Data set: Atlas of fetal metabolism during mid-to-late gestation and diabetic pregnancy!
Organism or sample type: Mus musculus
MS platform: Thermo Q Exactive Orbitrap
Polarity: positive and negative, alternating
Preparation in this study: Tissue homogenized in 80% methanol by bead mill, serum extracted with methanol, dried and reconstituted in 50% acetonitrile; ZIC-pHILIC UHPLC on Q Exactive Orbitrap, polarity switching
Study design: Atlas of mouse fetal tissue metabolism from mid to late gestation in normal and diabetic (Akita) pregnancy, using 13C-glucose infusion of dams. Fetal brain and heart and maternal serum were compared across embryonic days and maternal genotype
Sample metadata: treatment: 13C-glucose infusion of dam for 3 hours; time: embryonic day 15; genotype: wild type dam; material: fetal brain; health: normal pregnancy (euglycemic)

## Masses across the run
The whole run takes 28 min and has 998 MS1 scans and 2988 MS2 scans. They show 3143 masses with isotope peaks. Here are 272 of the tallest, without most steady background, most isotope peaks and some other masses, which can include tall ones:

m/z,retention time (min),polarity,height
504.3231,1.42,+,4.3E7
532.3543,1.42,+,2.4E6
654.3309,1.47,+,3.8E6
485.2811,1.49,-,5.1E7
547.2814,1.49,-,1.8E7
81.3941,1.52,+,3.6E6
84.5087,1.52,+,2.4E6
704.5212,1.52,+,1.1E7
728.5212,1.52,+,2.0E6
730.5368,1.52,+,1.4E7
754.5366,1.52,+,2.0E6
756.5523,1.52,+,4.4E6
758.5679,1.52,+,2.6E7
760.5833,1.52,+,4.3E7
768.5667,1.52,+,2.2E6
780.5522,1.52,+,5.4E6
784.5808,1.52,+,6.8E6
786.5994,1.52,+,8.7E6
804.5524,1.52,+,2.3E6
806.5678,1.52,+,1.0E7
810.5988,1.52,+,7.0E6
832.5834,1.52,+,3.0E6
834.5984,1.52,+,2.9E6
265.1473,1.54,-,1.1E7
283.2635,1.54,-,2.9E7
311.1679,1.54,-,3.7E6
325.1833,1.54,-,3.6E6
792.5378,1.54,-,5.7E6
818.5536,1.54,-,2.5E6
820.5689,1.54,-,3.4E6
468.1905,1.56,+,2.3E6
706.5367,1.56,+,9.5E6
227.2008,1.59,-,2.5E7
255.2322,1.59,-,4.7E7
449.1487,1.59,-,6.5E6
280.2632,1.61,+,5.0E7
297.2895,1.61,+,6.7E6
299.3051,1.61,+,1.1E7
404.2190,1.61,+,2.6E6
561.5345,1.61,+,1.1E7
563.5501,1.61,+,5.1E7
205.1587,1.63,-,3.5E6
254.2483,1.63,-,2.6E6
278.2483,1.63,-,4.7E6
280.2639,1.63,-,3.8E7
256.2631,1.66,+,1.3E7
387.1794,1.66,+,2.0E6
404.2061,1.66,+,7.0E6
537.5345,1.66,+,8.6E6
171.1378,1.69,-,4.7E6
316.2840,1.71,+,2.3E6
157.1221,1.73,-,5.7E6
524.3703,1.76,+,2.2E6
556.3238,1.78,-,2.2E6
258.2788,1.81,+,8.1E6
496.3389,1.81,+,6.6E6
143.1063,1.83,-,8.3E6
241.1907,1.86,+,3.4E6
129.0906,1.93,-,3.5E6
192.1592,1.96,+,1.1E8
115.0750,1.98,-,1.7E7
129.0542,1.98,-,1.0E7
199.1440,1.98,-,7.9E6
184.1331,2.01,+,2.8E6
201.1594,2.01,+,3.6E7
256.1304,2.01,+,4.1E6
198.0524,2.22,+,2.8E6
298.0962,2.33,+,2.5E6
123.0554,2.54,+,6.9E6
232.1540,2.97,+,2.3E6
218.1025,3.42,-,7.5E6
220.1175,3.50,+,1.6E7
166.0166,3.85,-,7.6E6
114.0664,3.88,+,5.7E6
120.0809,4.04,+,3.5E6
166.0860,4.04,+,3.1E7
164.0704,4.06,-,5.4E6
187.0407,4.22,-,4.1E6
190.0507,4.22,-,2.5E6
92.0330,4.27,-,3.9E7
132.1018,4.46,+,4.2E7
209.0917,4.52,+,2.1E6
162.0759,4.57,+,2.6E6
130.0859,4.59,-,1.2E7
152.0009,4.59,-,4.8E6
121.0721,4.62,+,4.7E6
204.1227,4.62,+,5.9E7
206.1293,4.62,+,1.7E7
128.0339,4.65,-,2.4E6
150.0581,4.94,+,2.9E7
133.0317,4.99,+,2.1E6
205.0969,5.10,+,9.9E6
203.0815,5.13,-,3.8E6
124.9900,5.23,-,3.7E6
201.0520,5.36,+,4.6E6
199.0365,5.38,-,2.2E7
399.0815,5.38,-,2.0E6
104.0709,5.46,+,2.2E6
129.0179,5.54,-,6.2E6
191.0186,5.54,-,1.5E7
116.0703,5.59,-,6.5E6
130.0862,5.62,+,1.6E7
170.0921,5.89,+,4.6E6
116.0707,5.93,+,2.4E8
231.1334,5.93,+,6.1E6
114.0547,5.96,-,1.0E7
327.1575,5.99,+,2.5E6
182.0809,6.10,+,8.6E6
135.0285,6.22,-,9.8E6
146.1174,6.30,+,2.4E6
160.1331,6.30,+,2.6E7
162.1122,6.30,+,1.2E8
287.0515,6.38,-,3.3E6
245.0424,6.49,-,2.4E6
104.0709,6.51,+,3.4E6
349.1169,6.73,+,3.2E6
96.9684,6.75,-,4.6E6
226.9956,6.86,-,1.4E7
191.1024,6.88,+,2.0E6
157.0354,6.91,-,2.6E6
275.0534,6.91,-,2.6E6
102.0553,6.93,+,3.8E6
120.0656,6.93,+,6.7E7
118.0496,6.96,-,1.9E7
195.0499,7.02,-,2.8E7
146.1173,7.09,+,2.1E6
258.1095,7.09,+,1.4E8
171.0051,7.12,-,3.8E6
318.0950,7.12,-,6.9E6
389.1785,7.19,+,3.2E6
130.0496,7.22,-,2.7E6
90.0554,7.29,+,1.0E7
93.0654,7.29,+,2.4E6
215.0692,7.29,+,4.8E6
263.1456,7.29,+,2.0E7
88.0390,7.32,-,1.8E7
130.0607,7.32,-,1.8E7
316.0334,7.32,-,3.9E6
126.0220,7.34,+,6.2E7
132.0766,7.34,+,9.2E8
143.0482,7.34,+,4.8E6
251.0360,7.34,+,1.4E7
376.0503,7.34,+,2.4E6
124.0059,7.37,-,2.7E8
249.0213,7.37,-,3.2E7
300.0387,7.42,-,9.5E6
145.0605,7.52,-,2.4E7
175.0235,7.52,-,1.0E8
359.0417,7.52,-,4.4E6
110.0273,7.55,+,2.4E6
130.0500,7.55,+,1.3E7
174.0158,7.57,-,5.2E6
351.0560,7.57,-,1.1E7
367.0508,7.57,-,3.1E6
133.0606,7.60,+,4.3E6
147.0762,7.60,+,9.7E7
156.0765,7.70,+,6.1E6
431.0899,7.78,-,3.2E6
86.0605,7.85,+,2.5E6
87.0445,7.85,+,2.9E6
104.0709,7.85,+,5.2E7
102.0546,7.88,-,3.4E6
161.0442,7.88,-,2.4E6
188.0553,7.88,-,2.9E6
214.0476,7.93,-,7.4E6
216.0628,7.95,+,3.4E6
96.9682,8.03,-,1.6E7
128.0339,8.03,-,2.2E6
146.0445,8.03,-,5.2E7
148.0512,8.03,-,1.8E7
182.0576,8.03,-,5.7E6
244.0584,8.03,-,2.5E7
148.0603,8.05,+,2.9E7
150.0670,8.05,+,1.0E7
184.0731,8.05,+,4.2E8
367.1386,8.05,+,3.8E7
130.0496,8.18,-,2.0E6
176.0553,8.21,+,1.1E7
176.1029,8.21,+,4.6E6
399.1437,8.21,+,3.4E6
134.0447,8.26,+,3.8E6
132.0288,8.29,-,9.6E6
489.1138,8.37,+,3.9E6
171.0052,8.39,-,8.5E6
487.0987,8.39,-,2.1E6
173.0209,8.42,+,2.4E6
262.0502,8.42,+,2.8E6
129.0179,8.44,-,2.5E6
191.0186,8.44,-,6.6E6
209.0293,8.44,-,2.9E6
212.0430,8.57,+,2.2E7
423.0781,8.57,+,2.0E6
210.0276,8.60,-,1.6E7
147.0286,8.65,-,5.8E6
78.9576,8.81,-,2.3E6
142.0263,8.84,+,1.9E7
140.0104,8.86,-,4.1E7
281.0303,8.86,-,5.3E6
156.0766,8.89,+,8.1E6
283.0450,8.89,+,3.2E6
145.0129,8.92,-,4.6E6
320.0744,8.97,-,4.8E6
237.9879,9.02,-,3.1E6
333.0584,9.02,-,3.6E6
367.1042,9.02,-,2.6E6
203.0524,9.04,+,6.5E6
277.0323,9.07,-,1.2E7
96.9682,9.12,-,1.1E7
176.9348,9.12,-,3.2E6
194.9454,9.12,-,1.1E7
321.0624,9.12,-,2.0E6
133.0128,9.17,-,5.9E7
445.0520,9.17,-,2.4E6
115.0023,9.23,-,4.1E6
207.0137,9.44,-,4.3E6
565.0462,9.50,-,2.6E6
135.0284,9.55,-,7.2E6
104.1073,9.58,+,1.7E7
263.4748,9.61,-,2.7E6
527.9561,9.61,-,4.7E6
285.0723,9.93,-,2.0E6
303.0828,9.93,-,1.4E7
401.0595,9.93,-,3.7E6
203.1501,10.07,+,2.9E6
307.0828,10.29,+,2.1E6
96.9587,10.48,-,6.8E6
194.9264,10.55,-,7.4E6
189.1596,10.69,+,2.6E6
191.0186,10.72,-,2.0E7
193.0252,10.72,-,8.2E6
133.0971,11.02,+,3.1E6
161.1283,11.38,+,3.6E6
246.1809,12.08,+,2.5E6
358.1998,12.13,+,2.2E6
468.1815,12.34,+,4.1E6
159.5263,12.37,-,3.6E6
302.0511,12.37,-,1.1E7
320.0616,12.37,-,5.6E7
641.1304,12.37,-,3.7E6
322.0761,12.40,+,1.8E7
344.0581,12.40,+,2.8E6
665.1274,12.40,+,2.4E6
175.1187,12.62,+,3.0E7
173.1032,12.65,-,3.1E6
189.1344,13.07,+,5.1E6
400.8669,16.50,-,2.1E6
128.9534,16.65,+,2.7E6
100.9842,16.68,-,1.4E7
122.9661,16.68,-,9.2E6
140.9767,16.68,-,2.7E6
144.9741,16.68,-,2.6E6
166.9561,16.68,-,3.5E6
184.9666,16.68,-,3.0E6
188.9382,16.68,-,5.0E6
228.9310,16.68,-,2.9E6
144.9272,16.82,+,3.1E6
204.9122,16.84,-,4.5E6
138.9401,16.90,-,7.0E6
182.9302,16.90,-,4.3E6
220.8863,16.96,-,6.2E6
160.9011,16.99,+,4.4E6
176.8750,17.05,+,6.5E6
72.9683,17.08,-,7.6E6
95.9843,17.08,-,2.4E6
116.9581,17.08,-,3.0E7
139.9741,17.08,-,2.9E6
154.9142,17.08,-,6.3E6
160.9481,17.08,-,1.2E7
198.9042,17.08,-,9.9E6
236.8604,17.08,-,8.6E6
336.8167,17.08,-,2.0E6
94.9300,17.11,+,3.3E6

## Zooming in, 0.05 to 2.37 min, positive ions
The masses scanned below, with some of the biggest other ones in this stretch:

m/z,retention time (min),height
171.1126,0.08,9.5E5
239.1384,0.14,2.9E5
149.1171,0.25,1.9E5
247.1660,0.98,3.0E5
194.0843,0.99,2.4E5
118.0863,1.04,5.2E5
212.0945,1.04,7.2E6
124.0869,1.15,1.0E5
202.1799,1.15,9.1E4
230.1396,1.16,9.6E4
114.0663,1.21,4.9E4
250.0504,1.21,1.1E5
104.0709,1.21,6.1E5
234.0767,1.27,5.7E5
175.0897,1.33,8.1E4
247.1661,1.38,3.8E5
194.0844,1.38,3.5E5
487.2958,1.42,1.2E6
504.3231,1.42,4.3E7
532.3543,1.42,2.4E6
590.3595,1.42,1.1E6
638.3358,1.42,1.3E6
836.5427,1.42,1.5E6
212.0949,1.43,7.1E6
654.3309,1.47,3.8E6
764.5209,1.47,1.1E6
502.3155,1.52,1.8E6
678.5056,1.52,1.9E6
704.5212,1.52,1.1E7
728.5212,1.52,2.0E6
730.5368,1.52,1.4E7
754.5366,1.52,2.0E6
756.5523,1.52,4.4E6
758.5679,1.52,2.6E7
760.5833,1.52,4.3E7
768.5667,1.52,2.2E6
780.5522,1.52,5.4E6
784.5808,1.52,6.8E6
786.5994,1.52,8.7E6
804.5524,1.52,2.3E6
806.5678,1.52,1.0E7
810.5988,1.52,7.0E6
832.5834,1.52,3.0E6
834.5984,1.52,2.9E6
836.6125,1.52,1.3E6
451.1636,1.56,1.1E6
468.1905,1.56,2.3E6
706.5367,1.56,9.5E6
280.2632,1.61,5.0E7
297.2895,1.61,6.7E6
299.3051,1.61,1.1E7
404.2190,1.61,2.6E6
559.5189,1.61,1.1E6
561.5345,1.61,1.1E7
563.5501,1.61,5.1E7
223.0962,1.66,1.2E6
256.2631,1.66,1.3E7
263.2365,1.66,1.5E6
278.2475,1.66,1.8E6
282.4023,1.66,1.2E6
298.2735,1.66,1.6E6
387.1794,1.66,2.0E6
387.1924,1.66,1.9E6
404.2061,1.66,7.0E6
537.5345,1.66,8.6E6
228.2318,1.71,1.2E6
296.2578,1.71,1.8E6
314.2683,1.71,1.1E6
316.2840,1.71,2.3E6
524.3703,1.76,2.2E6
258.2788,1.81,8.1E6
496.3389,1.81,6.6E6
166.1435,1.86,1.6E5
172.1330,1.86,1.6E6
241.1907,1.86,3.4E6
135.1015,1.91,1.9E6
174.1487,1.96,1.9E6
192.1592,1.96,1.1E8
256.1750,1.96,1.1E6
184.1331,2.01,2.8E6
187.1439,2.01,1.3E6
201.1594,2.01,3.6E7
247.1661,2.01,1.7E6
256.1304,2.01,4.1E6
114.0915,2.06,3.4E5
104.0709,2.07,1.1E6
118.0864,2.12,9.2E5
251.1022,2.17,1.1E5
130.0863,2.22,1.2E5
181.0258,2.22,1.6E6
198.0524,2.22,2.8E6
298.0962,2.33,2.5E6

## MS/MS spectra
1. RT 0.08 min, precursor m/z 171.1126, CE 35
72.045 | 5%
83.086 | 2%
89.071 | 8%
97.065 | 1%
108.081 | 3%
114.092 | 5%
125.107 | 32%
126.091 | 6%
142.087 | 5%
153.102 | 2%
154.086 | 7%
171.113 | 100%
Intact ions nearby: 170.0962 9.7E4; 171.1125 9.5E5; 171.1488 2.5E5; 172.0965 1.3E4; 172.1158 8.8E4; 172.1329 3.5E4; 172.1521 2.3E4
Ion formula C8H15N2O2+; adduct and structure open.
Peak assignments: 72.045 C3H6NO+ loss of C5H9NO | 83.086 C6H11+ loss of C2H4N2O2 | 89.071 C3H9N2O+ loss of C5H6O | 108.081 C7H10N+ loss of CH5NO2 | 114.092 C6H12NO+ loss of C2H3NO | 125.107 C7H13N2+ loss of CH2O2 | 126.091 C7H12NO+ loss of CH3NO | 142.087 C7H12NO2+ loss of CH3N | 153.102 C8H13N2O+ loss of H2O | 154.086 C8H12NO2+ loss of NH3 | 171.113 C8H15N2O2+ precursor
Structure candidates for C8H14N2O2 [M+H]+, most likely first: 1,5-diazecane-2,6-dione, O=C1CCCCNC(=O)CCN1: 10% | not listed: 90%

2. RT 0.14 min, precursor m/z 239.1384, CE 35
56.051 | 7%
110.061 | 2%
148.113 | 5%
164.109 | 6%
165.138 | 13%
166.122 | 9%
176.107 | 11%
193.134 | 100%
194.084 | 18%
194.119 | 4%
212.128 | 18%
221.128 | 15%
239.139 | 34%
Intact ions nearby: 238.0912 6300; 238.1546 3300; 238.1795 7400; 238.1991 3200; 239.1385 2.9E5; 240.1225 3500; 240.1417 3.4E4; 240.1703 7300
Ion formula C12H19N2O3+; adduct and structure open. Likely class: Carboxylic acids and derivatives.
Peak assignments: 165.138 C10H17N2+ loss of C2H2O3 | 166.122 C10H16NO+ loss of C2H3NO2 | 176.107 C11H14NO+ loss of CH5NO2 | 193.134 C11H17N2O+ loss of CH2O2 | 212.128 C11H18NO3+ loss of HCN | 221.128 C12H17N2O2+ loss of H2O | 239.139 C12H19N2O3+ precursor

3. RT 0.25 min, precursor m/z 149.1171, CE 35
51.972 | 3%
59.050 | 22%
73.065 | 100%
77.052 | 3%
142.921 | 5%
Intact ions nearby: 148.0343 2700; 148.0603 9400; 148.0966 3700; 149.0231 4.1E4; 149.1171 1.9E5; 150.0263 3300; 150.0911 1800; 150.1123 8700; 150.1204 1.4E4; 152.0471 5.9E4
Ion formula C7H17O3+; adduct and structure open. Likely class: Organooxygen compounds.
Peak assignments: 59.050 C3H7O+ loss of C4H10O2 | 73.065 C4H9O+ loss of C3H8O2

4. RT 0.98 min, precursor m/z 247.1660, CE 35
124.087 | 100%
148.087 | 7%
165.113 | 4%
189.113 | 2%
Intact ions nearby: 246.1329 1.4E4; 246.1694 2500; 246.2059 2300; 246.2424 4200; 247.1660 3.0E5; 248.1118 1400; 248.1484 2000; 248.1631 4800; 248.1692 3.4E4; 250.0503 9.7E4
Ion formula probably C12H19N6+.
Peak assignments: 124.087 C6H10N3+ | 148.087 C8H10N3+ loss of C4H9N3 | 165.113 C8H13N4+ loss of C4H6N2

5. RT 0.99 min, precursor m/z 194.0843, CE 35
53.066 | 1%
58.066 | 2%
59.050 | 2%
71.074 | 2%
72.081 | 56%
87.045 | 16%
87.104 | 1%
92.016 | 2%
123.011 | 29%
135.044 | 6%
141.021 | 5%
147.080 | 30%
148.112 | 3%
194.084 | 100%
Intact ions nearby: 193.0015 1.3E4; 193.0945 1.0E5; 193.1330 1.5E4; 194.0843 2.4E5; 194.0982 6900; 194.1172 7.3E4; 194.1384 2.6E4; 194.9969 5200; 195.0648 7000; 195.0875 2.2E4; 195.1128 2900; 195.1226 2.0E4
C7H16NO3S+; most likely C7H17NO4S as [M+H-H2O]+. No structure assigned. A better scan would help confirm this.
Peak assignments: 72.081 C4H10N+ | 87.045 C4H7O2+ | 123.011 C3H7O3S+ loss of C4H9N | 194.084 C7H16NO3S+ precursor
Structure candidates for C7H17NO4S [M+H-H2O]+, most likely first: 3-[2-hydroxypropyl(methyl)amino]propane-1-sulfonic acid, CC(O)CN(C)CCCS(=O)(=O)O: 32% | not listed: 68%

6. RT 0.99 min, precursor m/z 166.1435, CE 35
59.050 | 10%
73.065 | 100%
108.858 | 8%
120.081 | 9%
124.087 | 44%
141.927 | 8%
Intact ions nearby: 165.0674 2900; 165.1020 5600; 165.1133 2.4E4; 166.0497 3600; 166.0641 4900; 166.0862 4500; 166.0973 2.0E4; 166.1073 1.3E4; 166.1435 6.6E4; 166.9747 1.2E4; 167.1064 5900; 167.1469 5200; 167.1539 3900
C7H20NO3+; most likely C7H16O3 as [M+NH4]+. No structure assigned. Likely class: Organooxygen compounds.
Peak assignments: 59.050 C3H7O+ | 73.065 C4H9O+

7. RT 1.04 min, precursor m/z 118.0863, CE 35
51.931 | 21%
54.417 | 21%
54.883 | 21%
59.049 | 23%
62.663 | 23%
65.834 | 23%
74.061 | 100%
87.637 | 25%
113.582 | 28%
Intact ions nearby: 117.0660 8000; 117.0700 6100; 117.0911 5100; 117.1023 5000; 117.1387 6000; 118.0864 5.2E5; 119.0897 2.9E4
Ion formula C5H12NO2+; adduct and structure open. Much of the strong signal is not assigned to this ion.

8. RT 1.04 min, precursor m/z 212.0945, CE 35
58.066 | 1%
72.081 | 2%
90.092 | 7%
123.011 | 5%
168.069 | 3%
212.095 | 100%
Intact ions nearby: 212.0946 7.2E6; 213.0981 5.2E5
Ion formula C7H18NO4S+; adduct and structure open. Likely class: Organic sulfonic acids and derivatives.
Peak assignments: 58.066 C3H8N+ | 72.081 C4H10N+ | 90.092 C4H12NO+ | 123.011 C3H7O3S+ loss of C4H11NO | 168.069 C5H14NO3S+ loss of C2H4O | 212.095 C7H18NO4S+ precursor

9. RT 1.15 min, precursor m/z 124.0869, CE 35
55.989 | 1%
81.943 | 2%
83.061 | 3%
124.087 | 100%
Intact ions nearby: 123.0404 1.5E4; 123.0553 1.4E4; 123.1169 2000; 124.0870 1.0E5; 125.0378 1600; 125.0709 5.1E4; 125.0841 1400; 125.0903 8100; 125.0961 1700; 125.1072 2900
Ion formula probably C6H10N3+.

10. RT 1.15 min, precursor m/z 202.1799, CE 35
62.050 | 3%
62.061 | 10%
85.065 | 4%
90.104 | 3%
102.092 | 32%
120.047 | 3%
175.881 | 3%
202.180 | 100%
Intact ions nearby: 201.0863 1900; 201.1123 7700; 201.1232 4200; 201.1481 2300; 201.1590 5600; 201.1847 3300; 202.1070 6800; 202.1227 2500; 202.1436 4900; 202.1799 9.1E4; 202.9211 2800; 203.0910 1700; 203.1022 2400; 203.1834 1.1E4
Likely 4-Hydroxy-1-(2-hydroxyethyl)-2,2,6,6-tetramethylpiperidine, CC1(C)CC(O)CC(C)(C)N1CCO (C11H23NO2, [M+H]+). Likely class: Piperidines.
Peak assignments: 62.061 C2H8NO+ | 85.065 C5H9O+ | 102.092 C5H12NO+ | 202.180 C11H24NO2+ precursor
Structure candidates for C11H23NO2 [M+H]+, most likely first: 4-Hydroxy-1-(2-hydroxyethyl)-2,2,6,6-tetramethylpiperidine, CC1(C)CC(O)CC(C)(C)N1CCO: 76% | 1-(2-hydroxyethyl)-2,2,5,6-tetramethylpiperidin-4-ol, CC1C(O)CC(C)(C)N(CCO)C1C: 4% | 1-(2-hydroxyethyl)-2,2,5,5-tetramethylpiperidin-4-ol, CC1(C)CN(CCO)C(C)(C)CC1O: 4% | not listed: 16%

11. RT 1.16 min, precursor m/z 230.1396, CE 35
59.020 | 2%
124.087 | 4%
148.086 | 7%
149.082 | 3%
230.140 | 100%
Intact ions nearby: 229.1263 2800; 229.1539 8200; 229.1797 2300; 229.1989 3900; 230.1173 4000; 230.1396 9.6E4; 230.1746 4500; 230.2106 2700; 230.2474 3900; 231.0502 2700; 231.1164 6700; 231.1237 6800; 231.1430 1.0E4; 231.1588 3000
Ion formula C12H16N5+; adduct and structure open. Likely class: Diazines. A better scan would help confirm this.
Peak assignments: 124.087 C6H10N3+ | 148.086 C8H10N3+ loss of C4H6N2 | 149.082 C7H9N4+ loss of C5H7N | 230.140 C12H16N5+ precursor

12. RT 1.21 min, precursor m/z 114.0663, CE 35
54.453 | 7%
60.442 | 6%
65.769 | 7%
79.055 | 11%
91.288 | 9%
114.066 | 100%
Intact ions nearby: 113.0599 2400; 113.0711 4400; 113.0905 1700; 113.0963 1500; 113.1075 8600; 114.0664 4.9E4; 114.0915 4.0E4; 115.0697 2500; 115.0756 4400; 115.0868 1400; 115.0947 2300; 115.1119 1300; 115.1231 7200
Ion formula probably C4H8N3O+. A better scan would help confirm this.

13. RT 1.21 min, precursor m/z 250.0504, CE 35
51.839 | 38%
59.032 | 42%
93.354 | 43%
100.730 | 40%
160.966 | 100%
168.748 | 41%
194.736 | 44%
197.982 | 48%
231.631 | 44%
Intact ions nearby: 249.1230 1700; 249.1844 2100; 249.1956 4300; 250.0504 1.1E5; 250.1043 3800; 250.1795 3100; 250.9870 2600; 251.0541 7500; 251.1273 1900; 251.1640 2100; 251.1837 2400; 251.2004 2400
Ion formula C7H17KNO4S+; adduct and structure open. This ion alone may not settle the call. Much of the strong signal is not assigned to this ion.

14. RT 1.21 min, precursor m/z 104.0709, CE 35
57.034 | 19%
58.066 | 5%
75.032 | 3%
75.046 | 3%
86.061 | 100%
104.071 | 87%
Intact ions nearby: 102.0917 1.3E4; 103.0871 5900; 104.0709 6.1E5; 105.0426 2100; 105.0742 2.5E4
Tentatively 3-aminoisobutanoic acid, CC(CN)C(=O)O or a related isomer (C4H9NO2, [M+H]+).
Peak assignments: 57.034 C3H5O+ loss of CH5NO | 58.066 C3H8N+ loss of CH2O2 | 86.061 C4H8NO+ loss of H2O | 104.071 C4H10NO2+ precursor
Structure candidates for C4H9NO2 [M+H]+, most likely first: 3-aminoisobutanoic acid, CC(CN)C(=O)O: 40% | not listed: 60%

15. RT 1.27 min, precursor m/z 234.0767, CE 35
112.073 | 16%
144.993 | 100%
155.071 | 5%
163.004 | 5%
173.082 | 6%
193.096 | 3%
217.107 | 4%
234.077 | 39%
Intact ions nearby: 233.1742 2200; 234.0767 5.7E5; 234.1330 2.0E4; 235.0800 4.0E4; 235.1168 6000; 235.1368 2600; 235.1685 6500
Tentatively C[N+](C)(CCO)CCCS(=O)(=O)[O-] (C7H17NO4S, [M+Na]+). Likely class: Organic sulfonic acids and derivatives.
Peak assignments: 112.073 C4H11NNaO+ | 144.993 C3H6NaO3S+ loss of C4H11NO | 163.004 C3H8NaO4S+ loss of C4H9N | 234.077 C7H17NNaO4S+ precursor
Structure candidates for C7H17NO4S [M+Na]+, most likely first: C[N+](C)(CCO)CCCS(=O)(=O)[O-]: 59% | not listed: 41%

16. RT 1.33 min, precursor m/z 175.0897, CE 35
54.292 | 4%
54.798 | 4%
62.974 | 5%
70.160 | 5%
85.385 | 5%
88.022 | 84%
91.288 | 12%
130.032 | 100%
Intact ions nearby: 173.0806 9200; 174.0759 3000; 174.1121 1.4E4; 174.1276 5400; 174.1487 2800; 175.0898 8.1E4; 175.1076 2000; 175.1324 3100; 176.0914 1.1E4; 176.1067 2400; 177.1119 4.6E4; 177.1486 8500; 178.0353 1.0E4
Ion formula probably C7H15N2OS+.
Peak assignments: 88.022 C3H6NS+ loss of C4H9NO | 130.032 C5H8NOS+ loss of C2H7N

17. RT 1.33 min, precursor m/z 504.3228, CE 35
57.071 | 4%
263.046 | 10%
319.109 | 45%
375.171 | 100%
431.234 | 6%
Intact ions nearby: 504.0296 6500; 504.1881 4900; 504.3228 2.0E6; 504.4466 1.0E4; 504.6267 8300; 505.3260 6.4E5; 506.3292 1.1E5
Tentatively CC(C)(C)c1cc2c(c(C(C)(C)C)c1)OP(=O)(O)Oc1c(cc(C(C)(C)C)cc1C(C)(C)C)C2 (C29H43O4P, [M+NH4]+).
Peak assignments: 57.071 C4H9+ | 263.046 C13H12O4P+ | 319.109 C17H20O4P+ | 375.171 C21H28O4P+ | 431.234 C25H36O4P+ loss of C4H11N
Structure candidates for C29H43O4P [M+NH4]+, most likely first: CC(C)(C)c1cc2c(c(C(C)(C)C)c1)OP(=O)(O)Oc1c(cc(C(C)(C)C)cc1C(C)(C)C)C2: 61% | not listed: 39%

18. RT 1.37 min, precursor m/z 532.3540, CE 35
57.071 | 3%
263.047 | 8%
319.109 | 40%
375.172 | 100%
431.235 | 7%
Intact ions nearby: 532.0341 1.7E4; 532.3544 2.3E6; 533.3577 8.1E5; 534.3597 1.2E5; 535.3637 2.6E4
Tentative formulas, best first: C31H51NO4P+, score 0.82. If right, neutral C31H50NO4P, [M+H]+. If C31H51NO4P+: assigned ions: 431.235 C25H36O4P+, 375.172 C21H28O4P+, 319.109 C17H20O4P+, 263.047 C13H12O4P+.

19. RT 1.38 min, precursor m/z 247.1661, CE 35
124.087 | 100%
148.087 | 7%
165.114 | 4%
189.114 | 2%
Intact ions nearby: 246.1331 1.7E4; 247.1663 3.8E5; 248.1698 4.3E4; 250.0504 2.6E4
Ion formula probably C12H19N6+.
Peak assignments: 124.087 C6H10N3+ | 148.087 C8H10N3+ loss of C4H9N3

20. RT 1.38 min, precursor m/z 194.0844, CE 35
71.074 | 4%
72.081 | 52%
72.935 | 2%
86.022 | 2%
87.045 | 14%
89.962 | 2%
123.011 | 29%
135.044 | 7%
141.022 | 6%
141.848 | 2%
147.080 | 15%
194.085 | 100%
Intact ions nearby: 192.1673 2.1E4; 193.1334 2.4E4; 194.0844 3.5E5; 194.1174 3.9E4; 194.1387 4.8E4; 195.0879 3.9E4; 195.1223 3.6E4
C7H16NO3S+; most likely C7H17NO4S as [M+H-H2O]+. No structure assigned. A better scan would help confirm this.
Peak assignments: 72.081 C4H10N+ | 87.045 C4H7O2+ | 123.011 C3H7O3S+ loss of C4H9N | 194.085 C7H16NO3S+ precursor
Structure candidates for C7H17NO4S [M+H-H2O]+, most likely first: 3-[2-hydroxypropyl(methyl)amino]propane-1-sulfonic acid, CC(O)CN(C)CCCS(=O)(=O)O: 32% | not listed: 68%

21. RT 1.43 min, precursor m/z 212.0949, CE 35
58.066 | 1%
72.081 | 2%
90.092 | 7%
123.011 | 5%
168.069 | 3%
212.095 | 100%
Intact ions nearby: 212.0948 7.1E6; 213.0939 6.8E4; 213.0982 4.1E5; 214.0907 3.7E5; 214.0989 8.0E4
Ion formula C7H18NO4S+; adduct and structure open. Likely class: Organic sulfonic acids and derivatives.
Peak assignments: 58.066 C3H8N+ | 72.081 C4H10N+ | 90.092 C4H12NO+ | 123.011 C3H7O3S+ loss of C4H11NO | 168.069 C5H14NO3S+ loss of C2H4O | 212.095 C7H18NO4S+ precursor

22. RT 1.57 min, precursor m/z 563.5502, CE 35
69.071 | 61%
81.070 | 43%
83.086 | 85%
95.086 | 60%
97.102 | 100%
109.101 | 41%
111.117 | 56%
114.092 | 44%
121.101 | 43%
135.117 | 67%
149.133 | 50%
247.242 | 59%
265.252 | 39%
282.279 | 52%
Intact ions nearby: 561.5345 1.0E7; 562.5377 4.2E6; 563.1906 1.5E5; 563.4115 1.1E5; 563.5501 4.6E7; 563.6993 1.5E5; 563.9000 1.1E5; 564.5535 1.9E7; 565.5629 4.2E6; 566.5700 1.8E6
Tentatively the lipid FA 18:1 amide (C18H35NO, [2M+H]+). This ion alone may not settle the call.
Peak assignments: 69.071 C5H9+ | 81.070 C6H9+ | 83.086 C6H11+ | 95.086 C7H11+ | 97.102 C7H13+ | 109.101 C8H13+ | 111.117 C8H15+ | 114.092 C6H12NO+ | 121.101 C9H13+ | 135.117 C10H15+ | 149.133 C11H17+ | 247.242 C18H31+ | 265.252 C18H33O+ | 282.279 C18H36NO+

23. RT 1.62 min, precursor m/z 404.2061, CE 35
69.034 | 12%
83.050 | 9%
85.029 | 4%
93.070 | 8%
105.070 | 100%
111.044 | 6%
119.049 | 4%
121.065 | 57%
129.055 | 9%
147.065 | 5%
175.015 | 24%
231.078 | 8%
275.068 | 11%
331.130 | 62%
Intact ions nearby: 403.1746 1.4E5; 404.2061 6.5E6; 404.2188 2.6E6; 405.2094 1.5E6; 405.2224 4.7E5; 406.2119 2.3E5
Tentatively Cc1ccc(C2OC3COC(c4ccc(C)cc4)OC3C(C(O)CO)O2)cc1 or a related isomer (C22H26O6, [M+NH4]+).
Peak assignments: 69.034 C4H5O+ | 83.050 C5H7O+ | 93.070 C7H9+ | 105.070 C8H9+ | 111.044 C6H7O2+ | 119.049 C8H7O+ | 121.065 C8H9O+ | 129.055 C6H9O3+ | 147.065 C6H11O4+
Structure candidates for C22H26O6 [M+NH4]+, most likely first: Cc1ccc(C2OC3COC(c4ccc(C)cc4)OC3C(C(O)CO)O2)cc1: 28% | Cc1ccc(C2OCC(C(O)C(O)C3COC(c4ccc(C)cc4)O3)O2)cc1: 12% | Cc1ccccc1C1OC2COC(c3ccccc3C)OC2C(C(O)CO)O1: 5% | Cc1ccccc1C1(C)OC2COC(c3ccccc3)OC2C(C(O)CO)O1: 5% | Cc1ccc(C2OCC(C3OC(c4ccc(C)cc4)OC3C(O)CO)O2)cc1: 4% | not listed: 46%

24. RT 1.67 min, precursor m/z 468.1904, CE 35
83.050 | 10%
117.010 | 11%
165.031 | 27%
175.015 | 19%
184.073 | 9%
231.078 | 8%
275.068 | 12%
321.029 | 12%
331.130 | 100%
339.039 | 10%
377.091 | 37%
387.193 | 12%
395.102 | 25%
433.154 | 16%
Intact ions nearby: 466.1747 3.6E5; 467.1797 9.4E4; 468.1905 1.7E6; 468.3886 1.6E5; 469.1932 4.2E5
Losses from the precursor: H2O + NH3 to 433.154. Small ions: 83.050 C5H7O+.

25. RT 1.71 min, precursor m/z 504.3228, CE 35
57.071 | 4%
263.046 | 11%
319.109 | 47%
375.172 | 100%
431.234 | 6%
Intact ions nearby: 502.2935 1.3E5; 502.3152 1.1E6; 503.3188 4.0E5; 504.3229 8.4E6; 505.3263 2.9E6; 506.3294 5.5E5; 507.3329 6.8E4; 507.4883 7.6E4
Tentatively CC(C)(C)c1cc2c(c(C(C)(C)C)c1)OP(=O)(O)Oc1c(cc(C(C)(C)C)cc1C(C)(C)C)C2 (C29H43O4P, [M+NH4]+).
Peak assignments: 57.071 C4H9+ | 263.046 C13H12O4P+ | 319.109 C17H20O4P+ | 375.172 C21H28O4P+ | 431.234 C25H36O4P+ loss of C4H11N
Structure candidates for C29H43O4P [M+NH4]+, most likely first: CC(C)(C)c1cc2c(c(C(C)(C)C)c1)OP(=O)(O)Oc1c(cc(C(C)(C)C)cc1C(C)(C)C)C2: 62% | not listed: 38%

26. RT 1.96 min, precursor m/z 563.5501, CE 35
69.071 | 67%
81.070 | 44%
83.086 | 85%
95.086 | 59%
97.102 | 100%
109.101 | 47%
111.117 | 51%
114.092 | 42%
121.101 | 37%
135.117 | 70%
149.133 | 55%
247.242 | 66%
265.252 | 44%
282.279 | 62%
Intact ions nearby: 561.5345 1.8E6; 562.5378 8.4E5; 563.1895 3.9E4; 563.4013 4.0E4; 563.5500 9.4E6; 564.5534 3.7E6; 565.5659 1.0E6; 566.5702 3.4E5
Ion formula C36H71N2O2+; adduct and structure open. A better scan would help confirm this.
Peak assignments: 69.071 C5H9+ | 81.070 C6H9+ | 83.086 C6H11+ | 95.086 C7H11+ | 97.102 C7H13+ | 109.101 C8H13+ | 111.117 C8H15+ | 114.092 C6H12NO+ | 121.101 C9H13+ | 135.117 C10H15+ | 149.133 C11H17+ | 247.242 C18H31+ | 265.252 C18H33O+ | 282.279 C18H36NO+

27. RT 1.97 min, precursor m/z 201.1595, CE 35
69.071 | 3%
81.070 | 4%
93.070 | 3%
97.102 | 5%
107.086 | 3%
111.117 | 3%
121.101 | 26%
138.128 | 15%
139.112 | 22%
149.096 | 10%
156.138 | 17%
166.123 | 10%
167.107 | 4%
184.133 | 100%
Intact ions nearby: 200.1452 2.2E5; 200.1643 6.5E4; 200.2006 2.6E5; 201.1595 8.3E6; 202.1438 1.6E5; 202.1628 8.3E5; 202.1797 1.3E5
Tentatively decanediamide, NC(=O)CCCCCCCCC(N)=O (C10H20N2O2, [M+H]+). Likely class: Fatty Acyls.
Peak assignments: 97.102 C7H13+ | 121.101 C9H13+ | 138.128 C9H16N+ loss of CH5NO2 | 139.112 C9H15O+ loss of CH6N2O | 156.138 C9H18NO+ loss of CH3NO | 166.123 C10H16NO+ loss of H2O + NH3 | 184.133 C10H18NO2+ loss of NH3
Structure candidates for C10H20N2O2 [M+H]+, most likely first: decanediamide, NC(=O)CCCCCCCCC(N)=O: 63% | 2-methylnonanediamide, CC(CCCCCCC(N)=O)C(N)=O: 3% | not listed: 34%

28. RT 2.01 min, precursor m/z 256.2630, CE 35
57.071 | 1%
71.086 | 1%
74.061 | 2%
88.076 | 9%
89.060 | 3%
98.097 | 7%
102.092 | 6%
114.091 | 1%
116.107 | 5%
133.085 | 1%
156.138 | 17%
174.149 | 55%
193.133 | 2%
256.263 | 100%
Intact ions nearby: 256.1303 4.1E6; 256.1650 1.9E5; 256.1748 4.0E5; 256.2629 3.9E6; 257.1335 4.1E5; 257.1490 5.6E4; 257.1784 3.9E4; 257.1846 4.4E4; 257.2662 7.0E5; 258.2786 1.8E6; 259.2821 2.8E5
Ion formula C16H34NO+; adduct and structure open. The spectrum may be mixed.

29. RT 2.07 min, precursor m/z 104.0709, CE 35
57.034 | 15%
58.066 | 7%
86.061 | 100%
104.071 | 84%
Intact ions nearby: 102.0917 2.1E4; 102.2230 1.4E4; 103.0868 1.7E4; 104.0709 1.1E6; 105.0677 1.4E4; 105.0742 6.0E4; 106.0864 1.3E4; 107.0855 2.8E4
Tentatively 3-aminoisobutanoic acid, CC(CN)C(=O)O or a related isomer (C4H9NO2, [M+H]+).
Peak assignments: 57.034 C3H5O+ loss of CH5NO | 58.066 C3H8N+ loss of CH2O2 | 86.061 C4H8NO+ loss of H2O | 104.071 C4H10NO2+ precursor
Structure candidates for C4H9NO2 [M+H]+, most likely first: 3-aminoisobutanoic acid, CC(CN)C(=O)O: 40% | not listed: 60%

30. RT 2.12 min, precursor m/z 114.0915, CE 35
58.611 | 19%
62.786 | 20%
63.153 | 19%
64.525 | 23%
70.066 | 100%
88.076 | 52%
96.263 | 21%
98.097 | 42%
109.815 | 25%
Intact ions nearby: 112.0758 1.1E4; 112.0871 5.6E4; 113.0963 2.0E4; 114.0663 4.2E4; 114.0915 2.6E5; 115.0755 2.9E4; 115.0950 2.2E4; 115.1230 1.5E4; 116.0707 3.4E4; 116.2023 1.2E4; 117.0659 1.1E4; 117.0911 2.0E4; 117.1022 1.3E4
C6H12NO+; most likely C6H11NO as [M+H]+. No structure assigned.

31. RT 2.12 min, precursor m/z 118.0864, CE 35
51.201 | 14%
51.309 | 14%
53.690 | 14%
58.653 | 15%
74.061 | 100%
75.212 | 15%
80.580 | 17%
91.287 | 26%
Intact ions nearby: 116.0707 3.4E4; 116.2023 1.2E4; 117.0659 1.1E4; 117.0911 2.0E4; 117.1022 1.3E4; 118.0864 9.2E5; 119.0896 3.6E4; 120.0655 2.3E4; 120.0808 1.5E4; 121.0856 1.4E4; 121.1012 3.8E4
Ion formula C5H12NO2+; adduct and structure open. A better scan would help confirm this. Much of the strong signal is not assigned to this ion.

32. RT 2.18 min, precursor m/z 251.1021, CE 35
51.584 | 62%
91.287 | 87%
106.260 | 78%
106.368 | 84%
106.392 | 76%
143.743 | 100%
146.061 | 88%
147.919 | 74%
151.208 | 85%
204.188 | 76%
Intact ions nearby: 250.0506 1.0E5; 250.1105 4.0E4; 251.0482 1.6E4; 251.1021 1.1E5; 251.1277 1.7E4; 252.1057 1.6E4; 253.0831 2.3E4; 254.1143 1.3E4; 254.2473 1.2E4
Ion formula probably C12H15N2O4+. A better scan would help confirm this. Much of the strong signal is not assigned to this ion.

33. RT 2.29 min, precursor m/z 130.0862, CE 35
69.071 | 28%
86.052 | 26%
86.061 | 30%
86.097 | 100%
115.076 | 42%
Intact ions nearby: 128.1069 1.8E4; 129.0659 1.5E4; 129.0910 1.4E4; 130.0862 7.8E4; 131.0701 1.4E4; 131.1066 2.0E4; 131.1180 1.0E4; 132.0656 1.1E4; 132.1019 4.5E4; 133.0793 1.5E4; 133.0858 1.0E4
C6H12NO2+; most likely C6H11NO2 as [M+H]+. No structure assigned.
Peak assignments: 69.071 C5H9+ loss of CH3NO2 | 86.061 C4H8NO+ loss of C2H4O | 86.097 C5H12N+ loss of CO2
Structure candidates for C6H11NO2 [M+H]+, most likely first: 4-propan-2-yl-1,3-oxazolidin-2-one, CC(C)C1COC(=O)N1: 12% | 4-propyl-1,3-oxazolidin-2-one, CCCC1COC(=O)N1: 5% | 1-Piperidine carboxylic acid, O=C(O)N1CCCCC1: 4% | not listed: 79%

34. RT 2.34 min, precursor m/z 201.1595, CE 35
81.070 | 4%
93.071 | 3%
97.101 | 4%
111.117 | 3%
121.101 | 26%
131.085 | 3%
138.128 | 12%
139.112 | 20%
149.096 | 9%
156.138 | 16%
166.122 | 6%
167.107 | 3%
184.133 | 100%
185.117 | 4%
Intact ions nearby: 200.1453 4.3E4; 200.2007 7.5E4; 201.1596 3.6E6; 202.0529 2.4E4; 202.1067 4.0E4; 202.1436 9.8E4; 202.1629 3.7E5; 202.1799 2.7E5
Tentatively decanediamide, NC(=O)CCCCCCCCC(N)=O (C10H20N2O2, [M+H]+). Likely class: Fatty Acyls.
Peak assignments: 97.101 C7H13+ | 121.101 C9H13+ | 138.128 C9H16N+ loss of CH5NO2 | 139.112 C9H15O+ loss of CH6N2O | 156.138 C9H18NO+ loss of CH3NO | 166.122 C10H16NO+ loss of H2O + NH3 | 184.133 C10H18NO2+ loss of NH3
Structure candidates for C10H20N2O2 [M+H]+, most likely first: decanediamide, NC(=O)CCCCCCCCC(N)=O: 63% | 2-methylnonanediamide, CC(CCCCCCC(N)=O)C(N)=O: 3% | not listed: 34%

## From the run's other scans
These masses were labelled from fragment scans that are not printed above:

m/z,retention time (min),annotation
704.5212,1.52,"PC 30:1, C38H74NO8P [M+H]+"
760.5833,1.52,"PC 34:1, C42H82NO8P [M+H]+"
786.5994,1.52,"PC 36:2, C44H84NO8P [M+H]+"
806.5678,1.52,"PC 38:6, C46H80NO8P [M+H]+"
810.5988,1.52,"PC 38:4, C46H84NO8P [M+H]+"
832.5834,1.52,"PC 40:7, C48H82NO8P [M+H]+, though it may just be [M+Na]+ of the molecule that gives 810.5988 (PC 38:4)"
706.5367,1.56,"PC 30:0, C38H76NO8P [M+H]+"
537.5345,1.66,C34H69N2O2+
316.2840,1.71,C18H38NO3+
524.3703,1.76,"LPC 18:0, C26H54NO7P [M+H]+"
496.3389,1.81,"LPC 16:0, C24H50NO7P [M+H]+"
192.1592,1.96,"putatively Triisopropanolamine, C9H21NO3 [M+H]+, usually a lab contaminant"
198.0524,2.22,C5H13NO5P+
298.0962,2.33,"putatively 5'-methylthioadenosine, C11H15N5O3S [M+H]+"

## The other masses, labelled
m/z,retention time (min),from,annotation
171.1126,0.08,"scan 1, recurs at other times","C8H15N2O2+ (perhaps background, or a peak's tail)"
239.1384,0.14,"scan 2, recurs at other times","C12H19N2O3+ (perhaps background, or a peak's tail)"
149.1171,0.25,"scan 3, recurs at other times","C7H17O3+ (perhaps background, or a peak's tail)"
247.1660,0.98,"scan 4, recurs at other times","tentatively C12H19N6+ (perhaps background, or a peak's tail)"
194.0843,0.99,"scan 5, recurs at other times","probably C7H17NO4S [M+H-H2O]+ (perhaps background, or a peak's tail)"
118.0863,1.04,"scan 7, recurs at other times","probably C5H12NO2+ (the spectrum may be mixed) (perhaps background, or a peak's tail)"
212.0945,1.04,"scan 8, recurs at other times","C7H18NO4S+ (perhaps background, or a peak's tail)"
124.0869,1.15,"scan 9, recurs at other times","tentatively C6H10N3+ (perhaps background, or a peak's tail)"
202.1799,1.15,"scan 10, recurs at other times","likely 4-Hydroxy-1-(2-hydroxyethyl)-2,2,6,6-tetramethylpiperidine, C11H23NO2 [M+H]+, usually a lab contaminant (perhaps background, or a peak's tail)"
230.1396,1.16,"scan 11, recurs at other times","probably C12H16N5+ (perhaps background, or a peak's tail)"
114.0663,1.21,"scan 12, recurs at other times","tentatively C4H8N3O+ (perhaps background, or a peak's tail)"
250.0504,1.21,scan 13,probably C7H17KNO4S+ (the spectrum may be mixed)
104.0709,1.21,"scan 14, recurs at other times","tentatively 3-aminoisobutanoic acid or an isomer, C4H9NO2 [M+H]+ (perhaps background, or a peak's tail)"
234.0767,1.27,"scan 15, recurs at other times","tentatively C[N+](C)(CCO)CCCS(=O)(=O)[O-], C7H17NO4S [M+Na]+, usually a lab contaminant (perhaps background, or a peak's tail)"
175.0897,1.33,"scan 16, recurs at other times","tentatively C7H15N2OS+ (perhaps background, or a peak's tail)"
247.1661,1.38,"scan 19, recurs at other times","tentatively C12H19N6+ (perhaps background, or a peak's tail)"
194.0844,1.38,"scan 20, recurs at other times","probably C7H17NO4S [M+H-H2O]+ (perhaps background, or a peak's tail)"
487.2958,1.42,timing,"probably [M+H]+ of the molecule that gives 504.3231 (C29H43O4P), usually a lab contaminant"
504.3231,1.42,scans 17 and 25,"tentatively CC(C)(C)c1cc2c(c(C(C)(C)C)c1)OP(=O)(O)Oc1c(cc(C(C)(C)C)cc1C(C)(C)C)C2, C29H43O4P [M+NH4]+, usually a lab contaminant"
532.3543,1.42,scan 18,unknown
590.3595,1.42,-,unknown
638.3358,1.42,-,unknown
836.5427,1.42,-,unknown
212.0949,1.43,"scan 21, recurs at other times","C7H18NO4S+ (perhaps background, or a peak's tail)"
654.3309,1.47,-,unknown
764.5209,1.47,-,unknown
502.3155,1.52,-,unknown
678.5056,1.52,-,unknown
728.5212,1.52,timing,probably [M+Na]+ of the molecule that gives 706.5367 (PC 30:0)
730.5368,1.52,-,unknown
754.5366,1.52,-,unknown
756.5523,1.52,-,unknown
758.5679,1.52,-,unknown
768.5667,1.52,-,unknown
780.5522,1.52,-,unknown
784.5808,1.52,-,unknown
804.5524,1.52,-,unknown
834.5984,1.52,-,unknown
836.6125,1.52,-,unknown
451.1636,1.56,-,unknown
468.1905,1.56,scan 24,unknown
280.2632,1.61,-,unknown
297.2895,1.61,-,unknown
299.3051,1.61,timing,"probably [M+NH4]+ of the molecule that gives 563.5501 (tentatively FA 18:1 amide), usually a lab contaminant"
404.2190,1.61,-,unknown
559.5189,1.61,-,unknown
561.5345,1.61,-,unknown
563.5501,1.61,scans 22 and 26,"tentatively FA 18:1 amide, C18H35NO [2M+H]+, usually a lab contaminant"
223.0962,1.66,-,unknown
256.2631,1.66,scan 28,probably C16H34NO+ (the spectrum may be mixed)
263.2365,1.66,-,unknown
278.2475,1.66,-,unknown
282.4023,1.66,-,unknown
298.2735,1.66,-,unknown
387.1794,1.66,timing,probably [M+H]+ of the molecule that gives 404.2061 (C22H26O6)
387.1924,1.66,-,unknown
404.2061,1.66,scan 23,"tentatively Cc1ccc(C2OC3COC(c4ccc(C)cc4)OC3C(C(O)CO)O2)cc1 or an isomer, C22H26O6 [M+NH4]+"
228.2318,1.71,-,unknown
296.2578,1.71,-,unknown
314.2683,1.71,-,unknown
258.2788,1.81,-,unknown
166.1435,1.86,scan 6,probably C7H16O3 [M+NH4]+
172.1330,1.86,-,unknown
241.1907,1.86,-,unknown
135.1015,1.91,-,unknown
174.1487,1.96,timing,"probably [M+H-H2O]+ of the molecule that gives 192.1592 (putatively Triisopropanolamine), usually a lab contaminant"
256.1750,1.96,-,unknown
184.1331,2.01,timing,probably [M+H-NH3]+ of the molecule that gives 201.1594 (tentatively decanediamide)
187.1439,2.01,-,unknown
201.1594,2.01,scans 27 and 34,"tentatively decanediamide, C10H20N2O2 [M+H]+"
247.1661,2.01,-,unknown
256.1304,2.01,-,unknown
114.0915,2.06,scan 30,probably C6H11NO [M+H]+
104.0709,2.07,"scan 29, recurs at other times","tentatively 3-aminoisobutanoic acid or an isomer, C4H9NO2 [M+H]+ (perhaps background, or a peak's tail)"
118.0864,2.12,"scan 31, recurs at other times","probably C5H12NO2+ (the spectrum may be mixed) (perhaps background, or a peak's tail)"
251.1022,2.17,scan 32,tentatively C12H15N2O4+ (the spectrum may be mixed)
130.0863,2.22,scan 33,probably C6H11NO2 [M+H]+
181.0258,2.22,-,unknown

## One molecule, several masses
- At 1.42 min, 2 masses probably come from one molecule, tentatively CC(C)(C)c1cc2c(c(C(C)(C)C)c1)OP(=O)(O)Oc1c(cc(C(C)(C)C)cc1C(C)(C)C)C2 (C29H43O4P), usually a lab contaminant: 504.3231 [M+NH4]+ and 487.2958 [M+H]+.
- At 1.56 min, 2 masses probably come from one molecule, PC 30:0 (C38H76NO8P): 706.5367 [M+H]+ and 728.5212 [M+Na]+.
- At 1.61 min, 2 masses probably come from one molecule, tentatively FA 18:1 amide (C18H35NO), usually a lab contaminant: 563.5501 [2M+H]+ and 299.3051 [M+NH4]+.
- At 1.66 min, 2 masses probably come from one molecule, tentatively Cc1ccc(C2OC3COC(c4ccc(C)cc4)OC3C(C(O)CO)O2)cc1 or an isomer (C22H26O6): 404.2061 [M+NH4]+ and 387.1794 [M+H]+.
- At 1.96 min, 2 masses probably come from one molecule, putatively Triisopropanolamine (C9H21NO3), usually a lab contaminant: 192.1592 [M+H]+ and 174.1487 [M+H-H2O]+.
- At 2.01 min, 2 masses probably come from one molecule, tentatively decanediamide (C10H20N2O2): 201.1594 [M+H]+ and 184.1331 [M+H-NH3]+.